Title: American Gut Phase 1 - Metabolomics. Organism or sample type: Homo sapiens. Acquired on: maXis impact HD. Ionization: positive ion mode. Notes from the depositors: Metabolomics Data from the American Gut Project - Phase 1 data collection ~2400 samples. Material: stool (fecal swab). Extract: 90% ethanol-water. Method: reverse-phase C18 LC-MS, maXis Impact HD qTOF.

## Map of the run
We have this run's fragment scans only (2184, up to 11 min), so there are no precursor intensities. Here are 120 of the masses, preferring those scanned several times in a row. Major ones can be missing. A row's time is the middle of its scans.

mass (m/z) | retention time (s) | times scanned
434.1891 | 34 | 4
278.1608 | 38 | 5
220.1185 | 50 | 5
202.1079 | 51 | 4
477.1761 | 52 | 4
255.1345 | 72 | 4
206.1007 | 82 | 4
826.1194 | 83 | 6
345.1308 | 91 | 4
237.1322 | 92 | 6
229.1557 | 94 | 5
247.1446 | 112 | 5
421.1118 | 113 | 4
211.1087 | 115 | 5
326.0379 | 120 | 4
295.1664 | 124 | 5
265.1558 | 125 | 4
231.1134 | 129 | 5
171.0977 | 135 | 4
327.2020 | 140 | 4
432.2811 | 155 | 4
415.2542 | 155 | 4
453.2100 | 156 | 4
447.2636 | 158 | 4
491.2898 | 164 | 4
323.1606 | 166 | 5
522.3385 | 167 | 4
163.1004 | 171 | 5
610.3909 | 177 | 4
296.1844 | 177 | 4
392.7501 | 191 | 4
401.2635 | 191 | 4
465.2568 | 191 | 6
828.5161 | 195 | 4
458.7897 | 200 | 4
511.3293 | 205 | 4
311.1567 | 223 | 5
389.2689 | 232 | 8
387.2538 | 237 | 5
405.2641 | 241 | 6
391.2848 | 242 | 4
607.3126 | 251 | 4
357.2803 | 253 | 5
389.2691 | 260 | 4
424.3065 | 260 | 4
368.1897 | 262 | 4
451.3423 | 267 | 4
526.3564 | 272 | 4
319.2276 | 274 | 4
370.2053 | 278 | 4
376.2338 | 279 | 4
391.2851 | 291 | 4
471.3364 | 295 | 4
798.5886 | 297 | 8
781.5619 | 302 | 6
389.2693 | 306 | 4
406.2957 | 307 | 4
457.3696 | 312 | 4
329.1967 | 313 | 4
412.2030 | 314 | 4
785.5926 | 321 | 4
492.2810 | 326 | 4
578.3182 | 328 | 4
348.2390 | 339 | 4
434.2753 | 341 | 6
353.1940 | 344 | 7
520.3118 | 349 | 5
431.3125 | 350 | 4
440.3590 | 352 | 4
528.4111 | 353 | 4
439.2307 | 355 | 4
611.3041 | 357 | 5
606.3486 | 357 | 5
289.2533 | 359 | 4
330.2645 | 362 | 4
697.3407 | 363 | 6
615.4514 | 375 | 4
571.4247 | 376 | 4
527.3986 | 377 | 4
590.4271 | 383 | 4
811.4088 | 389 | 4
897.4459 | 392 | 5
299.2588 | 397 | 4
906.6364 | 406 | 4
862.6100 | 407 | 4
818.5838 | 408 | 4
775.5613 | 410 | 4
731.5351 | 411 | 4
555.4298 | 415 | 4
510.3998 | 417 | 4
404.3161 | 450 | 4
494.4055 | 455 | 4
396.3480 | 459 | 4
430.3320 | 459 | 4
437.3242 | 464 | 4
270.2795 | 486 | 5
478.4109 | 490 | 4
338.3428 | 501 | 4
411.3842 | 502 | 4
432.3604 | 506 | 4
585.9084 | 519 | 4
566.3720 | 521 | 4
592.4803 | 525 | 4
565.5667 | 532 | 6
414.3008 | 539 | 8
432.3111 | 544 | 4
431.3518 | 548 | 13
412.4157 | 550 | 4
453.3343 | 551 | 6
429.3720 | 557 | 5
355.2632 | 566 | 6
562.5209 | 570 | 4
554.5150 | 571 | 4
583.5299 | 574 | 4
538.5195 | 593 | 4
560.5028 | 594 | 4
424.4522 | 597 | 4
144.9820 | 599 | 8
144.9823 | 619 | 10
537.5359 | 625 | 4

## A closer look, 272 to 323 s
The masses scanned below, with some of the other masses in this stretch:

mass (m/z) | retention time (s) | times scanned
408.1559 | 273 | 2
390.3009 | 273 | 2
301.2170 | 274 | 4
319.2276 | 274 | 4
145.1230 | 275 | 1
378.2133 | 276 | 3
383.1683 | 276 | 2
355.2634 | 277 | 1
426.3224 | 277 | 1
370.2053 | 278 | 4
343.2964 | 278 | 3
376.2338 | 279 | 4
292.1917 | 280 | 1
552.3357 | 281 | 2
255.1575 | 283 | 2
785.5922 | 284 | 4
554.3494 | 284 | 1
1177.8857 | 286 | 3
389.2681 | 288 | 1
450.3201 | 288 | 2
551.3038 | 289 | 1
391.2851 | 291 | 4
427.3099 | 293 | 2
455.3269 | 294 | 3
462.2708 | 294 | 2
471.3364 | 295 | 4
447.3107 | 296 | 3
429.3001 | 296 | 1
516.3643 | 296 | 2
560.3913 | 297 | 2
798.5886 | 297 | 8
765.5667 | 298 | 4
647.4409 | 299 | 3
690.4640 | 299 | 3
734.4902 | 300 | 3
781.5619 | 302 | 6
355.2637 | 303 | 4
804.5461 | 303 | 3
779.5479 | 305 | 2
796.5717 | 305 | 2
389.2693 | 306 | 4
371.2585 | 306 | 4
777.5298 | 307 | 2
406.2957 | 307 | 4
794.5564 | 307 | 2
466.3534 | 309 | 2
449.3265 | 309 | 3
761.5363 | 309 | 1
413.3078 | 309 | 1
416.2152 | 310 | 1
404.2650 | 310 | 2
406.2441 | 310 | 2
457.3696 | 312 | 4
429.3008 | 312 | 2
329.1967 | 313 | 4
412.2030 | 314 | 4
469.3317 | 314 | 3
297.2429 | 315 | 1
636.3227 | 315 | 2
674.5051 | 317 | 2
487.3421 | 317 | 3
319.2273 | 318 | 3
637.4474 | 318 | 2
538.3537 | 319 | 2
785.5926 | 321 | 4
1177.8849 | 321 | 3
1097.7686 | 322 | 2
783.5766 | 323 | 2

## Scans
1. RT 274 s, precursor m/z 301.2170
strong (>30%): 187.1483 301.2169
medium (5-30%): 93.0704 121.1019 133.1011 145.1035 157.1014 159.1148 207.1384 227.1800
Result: Composition C20H29O2+; not identified further. Estimated probability 1.00.

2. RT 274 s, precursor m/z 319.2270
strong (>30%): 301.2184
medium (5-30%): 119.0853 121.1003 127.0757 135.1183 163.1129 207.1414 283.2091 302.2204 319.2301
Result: Composition C20H31O3+; not identified further. Estimated probability 1.00.

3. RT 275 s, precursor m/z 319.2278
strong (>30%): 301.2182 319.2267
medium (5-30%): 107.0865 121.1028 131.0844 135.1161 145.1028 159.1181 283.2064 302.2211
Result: Composition C20H31O3+; not identified further. Estimated probability 0.99.

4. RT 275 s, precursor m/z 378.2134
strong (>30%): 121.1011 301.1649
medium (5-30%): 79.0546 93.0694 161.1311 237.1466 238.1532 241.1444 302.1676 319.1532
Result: Ion C17H32NO8+, likely [M+NH4]+ of C17H28O8; structure open. Estimated probability 0.96. Class: Carboxylic acids and derivatives.
Possible structures for C17H28O8 [M+NH4]+ (probability): [5-acetyloxy-3,3-bis(2-acetyloxyethyl)pentyl] acetate, CC(=O)OCCC(CCOC(C)=O)(CCOC(C)=O)CCOC(C)=O (14%) | 4,6,8-triacetyloxynonan-2-yl acetate, CC(=O)OC(C)CC(CC(CC(C)OC(C)=O)OC(C)=O)OC(C)=O (11%) | [(2R,3R,4R,5S)-3,4,5-triacetyloxynonan-2-yl] acetate, CCCCC(OC(C)=O)C(OC(C)=O)C(OC(C)=O)C(C)OC(C)=O (6%) | CC(=O)OCC(CCCCCC(COC(C)=O)OC(C)=O)OC(C)=O (in silico) (3%) | other (66%)

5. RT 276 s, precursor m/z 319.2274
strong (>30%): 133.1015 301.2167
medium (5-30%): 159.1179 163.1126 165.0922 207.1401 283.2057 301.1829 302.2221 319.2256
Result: Composition C20H31O3+; not identified further. Estimated probability 0.99.

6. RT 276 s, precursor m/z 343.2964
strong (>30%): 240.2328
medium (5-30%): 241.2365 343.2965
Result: Composition C19H39N2O3+; not identified further. Estimated probability 1.00. Class: Carboxylic acids and derivatives.

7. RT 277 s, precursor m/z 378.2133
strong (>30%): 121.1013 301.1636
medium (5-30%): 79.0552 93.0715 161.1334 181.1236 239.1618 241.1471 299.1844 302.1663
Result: Ion C17H32NO8+, likely [M+NH4]+ of C17H28O8; structure open. Estimated probability 0.96. Class: Carboxylic acids and derivatives.
Possible structures for C17H28O8 [M+NH4]+ (probability): [5-acetyloxy-3,3-bis(2-acetyloxyethyl)pentyl] acetate, CC(=O)OCCC(CCOC(C)=O)(CCOC(C)=O)CCOC(C)=O (14%) | 4,6,8-triacetyloxynonan-2-yl acetate, CC(=O)OC(C)CC(CC(CC(C)OC(C)=O)OC(C)=O)OC(C)=O (11%) | [(2R,3R,4R,5S)-3,4,5-triacetyloxynonan-2-yl] acetate, CCCCC(OC(C)=O)C(OC(C)=O)C(OC(C)=O)C(C)OC(C)=O (6%) | CC(=O)OCC(CCCCCC(COC(C)=O)OC(C)=O)OC(C)=O (in silico) (3%) | other (66%)

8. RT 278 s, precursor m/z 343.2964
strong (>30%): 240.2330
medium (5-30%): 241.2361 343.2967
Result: Composition C19H39N2O3+; not identified further. Estimated probability 1.00. Class: Carboxylic acids and derivatives.

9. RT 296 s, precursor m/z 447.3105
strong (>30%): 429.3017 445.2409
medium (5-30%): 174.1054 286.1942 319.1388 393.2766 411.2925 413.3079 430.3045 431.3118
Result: Composition C27H43O5+; not identified further. Estimated probability 0.97. Class: Steroids and steroid derivatives.

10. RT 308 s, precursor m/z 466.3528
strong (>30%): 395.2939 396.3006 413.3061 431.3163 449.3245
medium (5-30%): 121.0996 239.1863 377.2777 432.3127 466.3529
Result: Composition C27H48NO5+; not identified further. Estimated probability 0.99. Class: Steroids and steroid derivatives.

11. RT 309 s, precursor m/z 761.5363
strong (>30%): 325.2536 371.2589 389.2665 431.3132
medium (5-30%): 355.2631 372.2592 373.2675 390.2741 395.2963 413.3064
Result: Not annotated.

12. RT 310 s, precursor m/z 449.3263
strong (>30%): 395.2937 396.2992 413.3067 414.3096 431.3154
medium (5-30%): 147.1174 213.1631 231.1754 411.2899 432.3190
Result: Composition C27H45O5+; not identified further. Estimated probability 0.97. Class: Steroids and steroid derivatives.

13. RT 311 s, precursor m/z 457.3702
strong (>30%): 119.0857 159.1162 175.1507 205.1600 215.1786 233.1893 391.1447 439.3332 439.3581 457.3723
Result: Fragments with one fitting formula: 119.0857 C9H11+.

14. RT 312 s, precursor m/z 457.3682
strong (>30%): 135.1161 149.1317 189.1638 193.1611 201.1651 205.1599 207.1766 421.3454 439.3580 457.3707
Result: Neutral losses: H2O to 439.3580. Ion formula probably C30H49O3+. A better scan would help confirm this. Estimated probability 0.88.

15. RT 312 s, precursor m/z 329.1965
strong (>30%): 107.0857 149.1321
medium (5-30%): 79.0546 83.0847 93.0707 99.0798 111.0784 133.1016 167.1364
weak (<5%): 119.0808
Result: Neutral losses: C6H12O6 to 149.1321. Ion C17H29O6+, likely [M+H]+ of C17H28O6; structure open. A better scan would help confirm this. Estimated probability 0.88.

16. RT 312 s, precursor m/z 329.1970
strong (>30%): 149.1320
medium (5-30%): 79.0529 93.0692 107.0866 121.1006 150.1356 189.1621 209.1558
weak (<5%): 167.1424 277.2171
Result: Ion C17H29O6+, likely [M+H]+ of C17H28O6; structure open. Estimated probability 0.87. Class: Carboxylic acids and derivatives.

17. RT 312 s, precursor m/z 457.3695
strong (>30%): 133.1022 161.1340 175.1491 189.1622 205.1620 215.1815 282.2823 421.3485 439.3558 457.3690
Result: Neutral losses: 2 H2O to 421.3485. Composition C30H49O3+; not identified further.

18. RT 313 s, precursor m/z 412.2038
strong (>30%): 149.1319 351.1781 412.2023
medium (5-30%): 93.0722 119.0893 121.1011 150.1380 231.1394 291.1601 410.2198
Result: Ion C19H32NaO8+, likely [M+Na]+ of C19H32O8; structure open. Estimated probability 0.84. Class: Carboxylic acids and derivatives. What was isolated is the M+1 isotope of that ion.

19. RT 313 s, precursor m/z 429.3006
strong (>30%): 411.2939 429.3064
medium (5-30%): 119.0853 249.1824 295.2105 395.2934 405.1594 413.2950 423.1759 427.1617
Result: Composition C27H41O4+; not identified further.

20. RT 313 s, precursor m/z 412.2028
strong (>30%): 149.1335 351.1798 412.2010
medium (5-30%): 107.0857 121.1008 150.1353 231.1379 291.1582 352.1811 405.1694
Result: Ion C19H32NaO8+, likely [M+Na]+ of C19H32O8; structure open. Estimated probability 0.88. Class: Carboxylic acids and derivatives. What was isolated is the M+1 isotope of that ion.

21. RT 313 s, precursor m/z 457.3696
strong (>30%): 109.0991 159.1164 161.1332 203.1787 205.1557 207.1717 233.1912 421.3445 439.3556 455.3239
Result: Fragments with one fitting formula: 161.1332 C12H17+, 159.1164 C12H15+.

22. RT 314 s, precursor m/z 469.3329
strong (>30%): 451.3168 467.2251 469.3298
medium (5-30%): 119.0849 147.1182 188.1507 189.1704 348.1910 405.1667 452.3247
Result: Ion formula probably C30H45O4+. Much of the strong signal is not assigned to this ion.

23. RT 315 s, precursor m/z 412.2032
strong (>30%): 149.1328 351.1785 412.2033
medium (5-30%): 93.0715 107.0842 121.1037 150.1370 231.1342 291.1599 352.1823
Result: Ion formula probably C19H32NaO8+. What was isolated is the M+1 isotope of that ion. Estimated probability 0.77.

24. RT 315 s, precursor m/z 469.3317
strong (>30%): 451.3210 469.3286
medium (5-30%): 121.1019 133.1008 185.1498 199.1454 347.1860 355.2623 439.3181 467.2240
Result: Neutral losses: H2O to 451.3210. Fragments with one fitting formula: 133.1008 C10H13+, 121.1019 C9H13+.

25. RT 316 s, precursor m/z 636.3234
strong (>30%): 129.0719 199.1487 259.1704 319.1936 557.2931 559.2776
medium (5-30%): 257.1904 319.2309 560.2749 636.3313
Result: Ion formula probably C29H50NO14+. Another ion of the same compound would help confirm this. Estimated probability 0.62.

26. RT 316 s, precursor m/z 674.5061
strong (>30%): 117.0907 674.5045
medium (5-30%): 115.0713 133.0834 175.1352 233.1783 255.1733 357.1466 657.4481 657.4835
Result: Ion formula probably C33H72NO12+. A better scan would help confirm this.

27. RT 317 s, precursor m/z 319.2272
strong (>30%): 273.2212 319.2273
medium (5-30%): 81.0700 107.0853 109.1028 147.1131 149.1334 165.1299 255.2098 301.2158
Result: Composition C20H31O3+; not identified further. Estimated probability 1.00. Class: Prenol lipids.
Possible structures for C20H30O3 [M+H]+ (probability): Steviol, C=C1CC23CCC4C(C)(C(=O)O)CCCC4(C)C2CCC1(O)C3 (26%) | Isosteviol, CC12CCC3C(CCC4C(C)(C(=O)O)CCCC34C)(CC1=O)C2 (14%) | C=C1CC23CCC4C(C)(C(=O)O)CCCC4(C)C2CC(O)C1C3 (4%) | other (56%)

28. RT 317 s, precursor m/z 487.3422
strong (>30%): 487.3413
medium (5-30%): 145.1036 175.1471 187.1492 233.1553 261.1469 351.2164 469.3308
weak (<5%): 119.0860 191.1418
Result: Neutral losses: H2O to 469.3308. Composition C30H47O5+; not identified further.

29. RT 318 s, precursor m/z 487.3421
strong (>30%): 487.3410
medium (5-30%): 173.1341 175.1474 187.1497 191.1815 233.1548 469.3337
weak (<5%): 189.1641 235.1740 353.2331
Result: Neutral losses: H2O to 469.3337. Composition C30H47O5+; not identified further. A better scan would help confirm this.

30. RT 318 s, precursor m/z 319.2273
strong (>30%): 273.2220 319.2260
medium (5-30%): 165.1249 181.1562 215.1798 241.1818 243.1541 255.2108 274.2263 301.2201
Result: Neutral losses: CH2O2 to 273.2220, CH2O2 + H2O to 255.2108, C6H6 to 241.1818. Composition C20H31O3+; not identified further.

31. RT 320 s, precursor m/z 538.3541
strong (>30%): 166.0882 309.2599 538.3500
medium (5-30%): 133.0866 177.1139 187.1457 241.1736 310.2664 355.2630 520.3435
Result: Neutral losses: H2O to 520.3435. Fragments with one fitting formula: 133.0866 C6H13O3+. Commonly read as 133.0866 (polyethylene glycol unit), though other structures fit.

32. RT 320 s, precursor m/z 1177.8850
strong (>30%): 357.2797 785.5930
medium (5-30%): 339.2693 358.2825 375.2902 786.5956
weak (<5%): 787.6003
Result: Ion formula probably C71H122N2O9P+. A better scan would help confirm this. Estimated probability 0.73.

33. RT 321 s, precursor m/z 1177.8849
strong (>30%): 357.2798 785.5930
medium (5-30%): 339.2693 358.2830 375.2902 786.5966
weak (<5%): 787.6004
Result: Ion formula probably C71H122N2O9P+. A better scan would help confirm this. Estimated probability 0.74.

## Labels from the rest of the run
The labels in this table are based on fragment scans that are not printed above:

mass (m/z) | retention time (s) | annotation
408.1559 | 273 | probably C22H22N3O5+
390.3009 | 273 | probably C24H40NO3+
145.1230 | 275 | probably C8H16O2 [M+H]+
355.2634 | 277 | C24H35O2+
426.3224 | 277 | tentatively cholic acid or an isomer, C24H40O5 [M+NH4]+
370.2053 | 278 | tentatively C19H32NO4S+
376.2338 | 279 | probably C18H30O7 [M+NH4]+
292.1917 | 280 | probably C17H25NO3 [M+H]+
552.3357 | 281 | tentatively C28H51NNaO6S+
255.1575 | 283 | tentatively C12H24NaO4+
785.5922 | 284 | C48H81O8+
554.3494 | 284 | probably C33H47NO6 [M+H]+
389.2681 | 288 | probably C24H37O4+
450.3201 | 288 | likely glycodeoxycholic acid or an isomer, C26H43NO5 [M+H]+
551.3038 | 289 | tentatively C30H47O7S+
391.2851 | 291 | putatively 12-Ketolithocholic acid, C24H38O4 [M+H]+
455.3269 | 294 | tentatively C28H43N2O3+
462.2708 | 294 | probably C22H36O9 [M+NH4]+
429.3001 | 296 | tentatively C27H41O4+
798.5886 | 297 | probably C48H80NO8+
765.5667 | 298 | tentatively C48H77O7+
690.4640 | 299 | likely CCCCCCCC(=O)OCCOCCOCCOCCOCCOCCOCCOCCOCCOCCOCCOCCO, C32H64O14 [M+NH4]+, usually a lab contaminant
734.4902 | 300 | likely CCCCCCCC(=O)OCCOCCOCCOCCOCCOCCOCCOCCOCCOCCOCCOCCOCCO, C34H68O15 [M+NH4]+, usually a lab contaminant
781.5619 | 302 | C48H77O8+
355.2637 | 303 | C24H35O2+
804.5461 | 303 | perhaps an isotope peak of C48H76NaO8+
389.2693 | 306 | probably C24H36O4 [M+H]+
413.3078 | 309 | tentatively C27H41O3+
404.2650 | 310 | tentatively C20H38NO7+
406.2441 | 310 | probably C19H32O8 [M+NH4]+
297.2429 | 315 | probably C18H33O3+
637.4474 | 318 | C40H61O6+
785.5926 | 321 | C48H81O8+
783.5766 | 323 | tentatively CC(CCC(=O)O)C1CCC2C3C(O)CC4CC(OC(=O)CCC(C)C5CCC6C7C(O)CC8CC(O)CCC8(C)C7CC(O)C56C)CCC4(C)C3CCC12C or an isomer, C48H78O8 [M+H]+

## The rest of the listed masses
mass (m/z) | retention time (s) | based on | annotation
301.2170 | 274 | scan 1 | C20H29O2+
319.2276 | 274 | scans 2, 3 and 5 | C20H31O3+
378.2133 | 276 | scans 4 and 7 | probably C17H28O8 [M+NH4]+
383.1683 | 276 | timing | probably [M+Na]+ of the molecule that gives 378.2133 (C17H28O8)
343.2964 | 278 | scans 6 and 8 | C19H39N2O3+
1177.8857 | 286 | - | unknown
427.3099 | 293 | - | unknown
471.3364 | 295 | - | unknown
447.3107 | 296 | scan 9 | C27H43O5+
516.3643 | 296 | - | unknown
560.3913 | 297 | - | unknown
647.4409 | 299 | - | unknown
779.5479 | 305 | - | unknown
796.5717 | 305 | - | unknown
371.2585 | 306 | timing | probably [M+H-H2O]+ of the molecule that gives 389.2693 (C24H36O4)
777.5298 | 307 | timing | probably [2M+H]+ of the molecule that gives 389.2693 (C24H36O4)
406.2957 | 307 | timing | probably [M+NH4]+ of the molecule that gives 389.2693 (C24H36O4)
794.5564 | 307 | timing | probably [2M+NH4]+ of the molecule that gives 389.2693 (C24H36O4)
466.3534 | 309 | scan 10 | C27H48NO5+
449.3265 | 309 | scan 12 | C27H45O5+
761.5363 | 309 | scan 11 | unknown
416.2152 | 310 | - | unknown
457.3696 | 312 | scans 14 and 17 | tentatively C30H49O3+
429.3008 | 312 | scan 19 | probably C27H41O4+
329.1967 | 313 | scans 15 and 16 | probably C17H28O6 [M+H]+
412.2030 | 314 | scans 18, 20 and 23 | perhaps an isotope peak of C19H32NaO8+
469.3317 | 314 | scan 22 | tentatively C30H45O4+ (the spectrum may be mixed)
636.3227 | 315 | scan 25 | tentatively C29H50NO14+
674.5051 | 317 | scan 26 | tentatively C33H72NO12+
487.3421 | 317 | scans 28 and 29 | probably C30H47O5+
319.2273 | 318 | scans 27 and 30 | C20H31O3+
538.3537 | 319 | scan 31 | unknown
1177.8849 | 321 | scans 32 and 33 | tentatively C71H122N2O9P+
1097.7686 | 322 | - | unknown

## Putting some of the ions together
- At 276 s, 2 masses probably come from one molecule, C17H28O8: 378.2133 [M+NH4]+ and 383.1683 [M+Na]+.
- At 306 s, 5 masses probably come from one molecule, C24H36O4: 389.2693 [M+H]+, 406.2957 [M+NH4]+, 371.2585 [M+H-H2O]+, 777.5298 [2M+H]+ and 794.5564 [2M+NH4]+.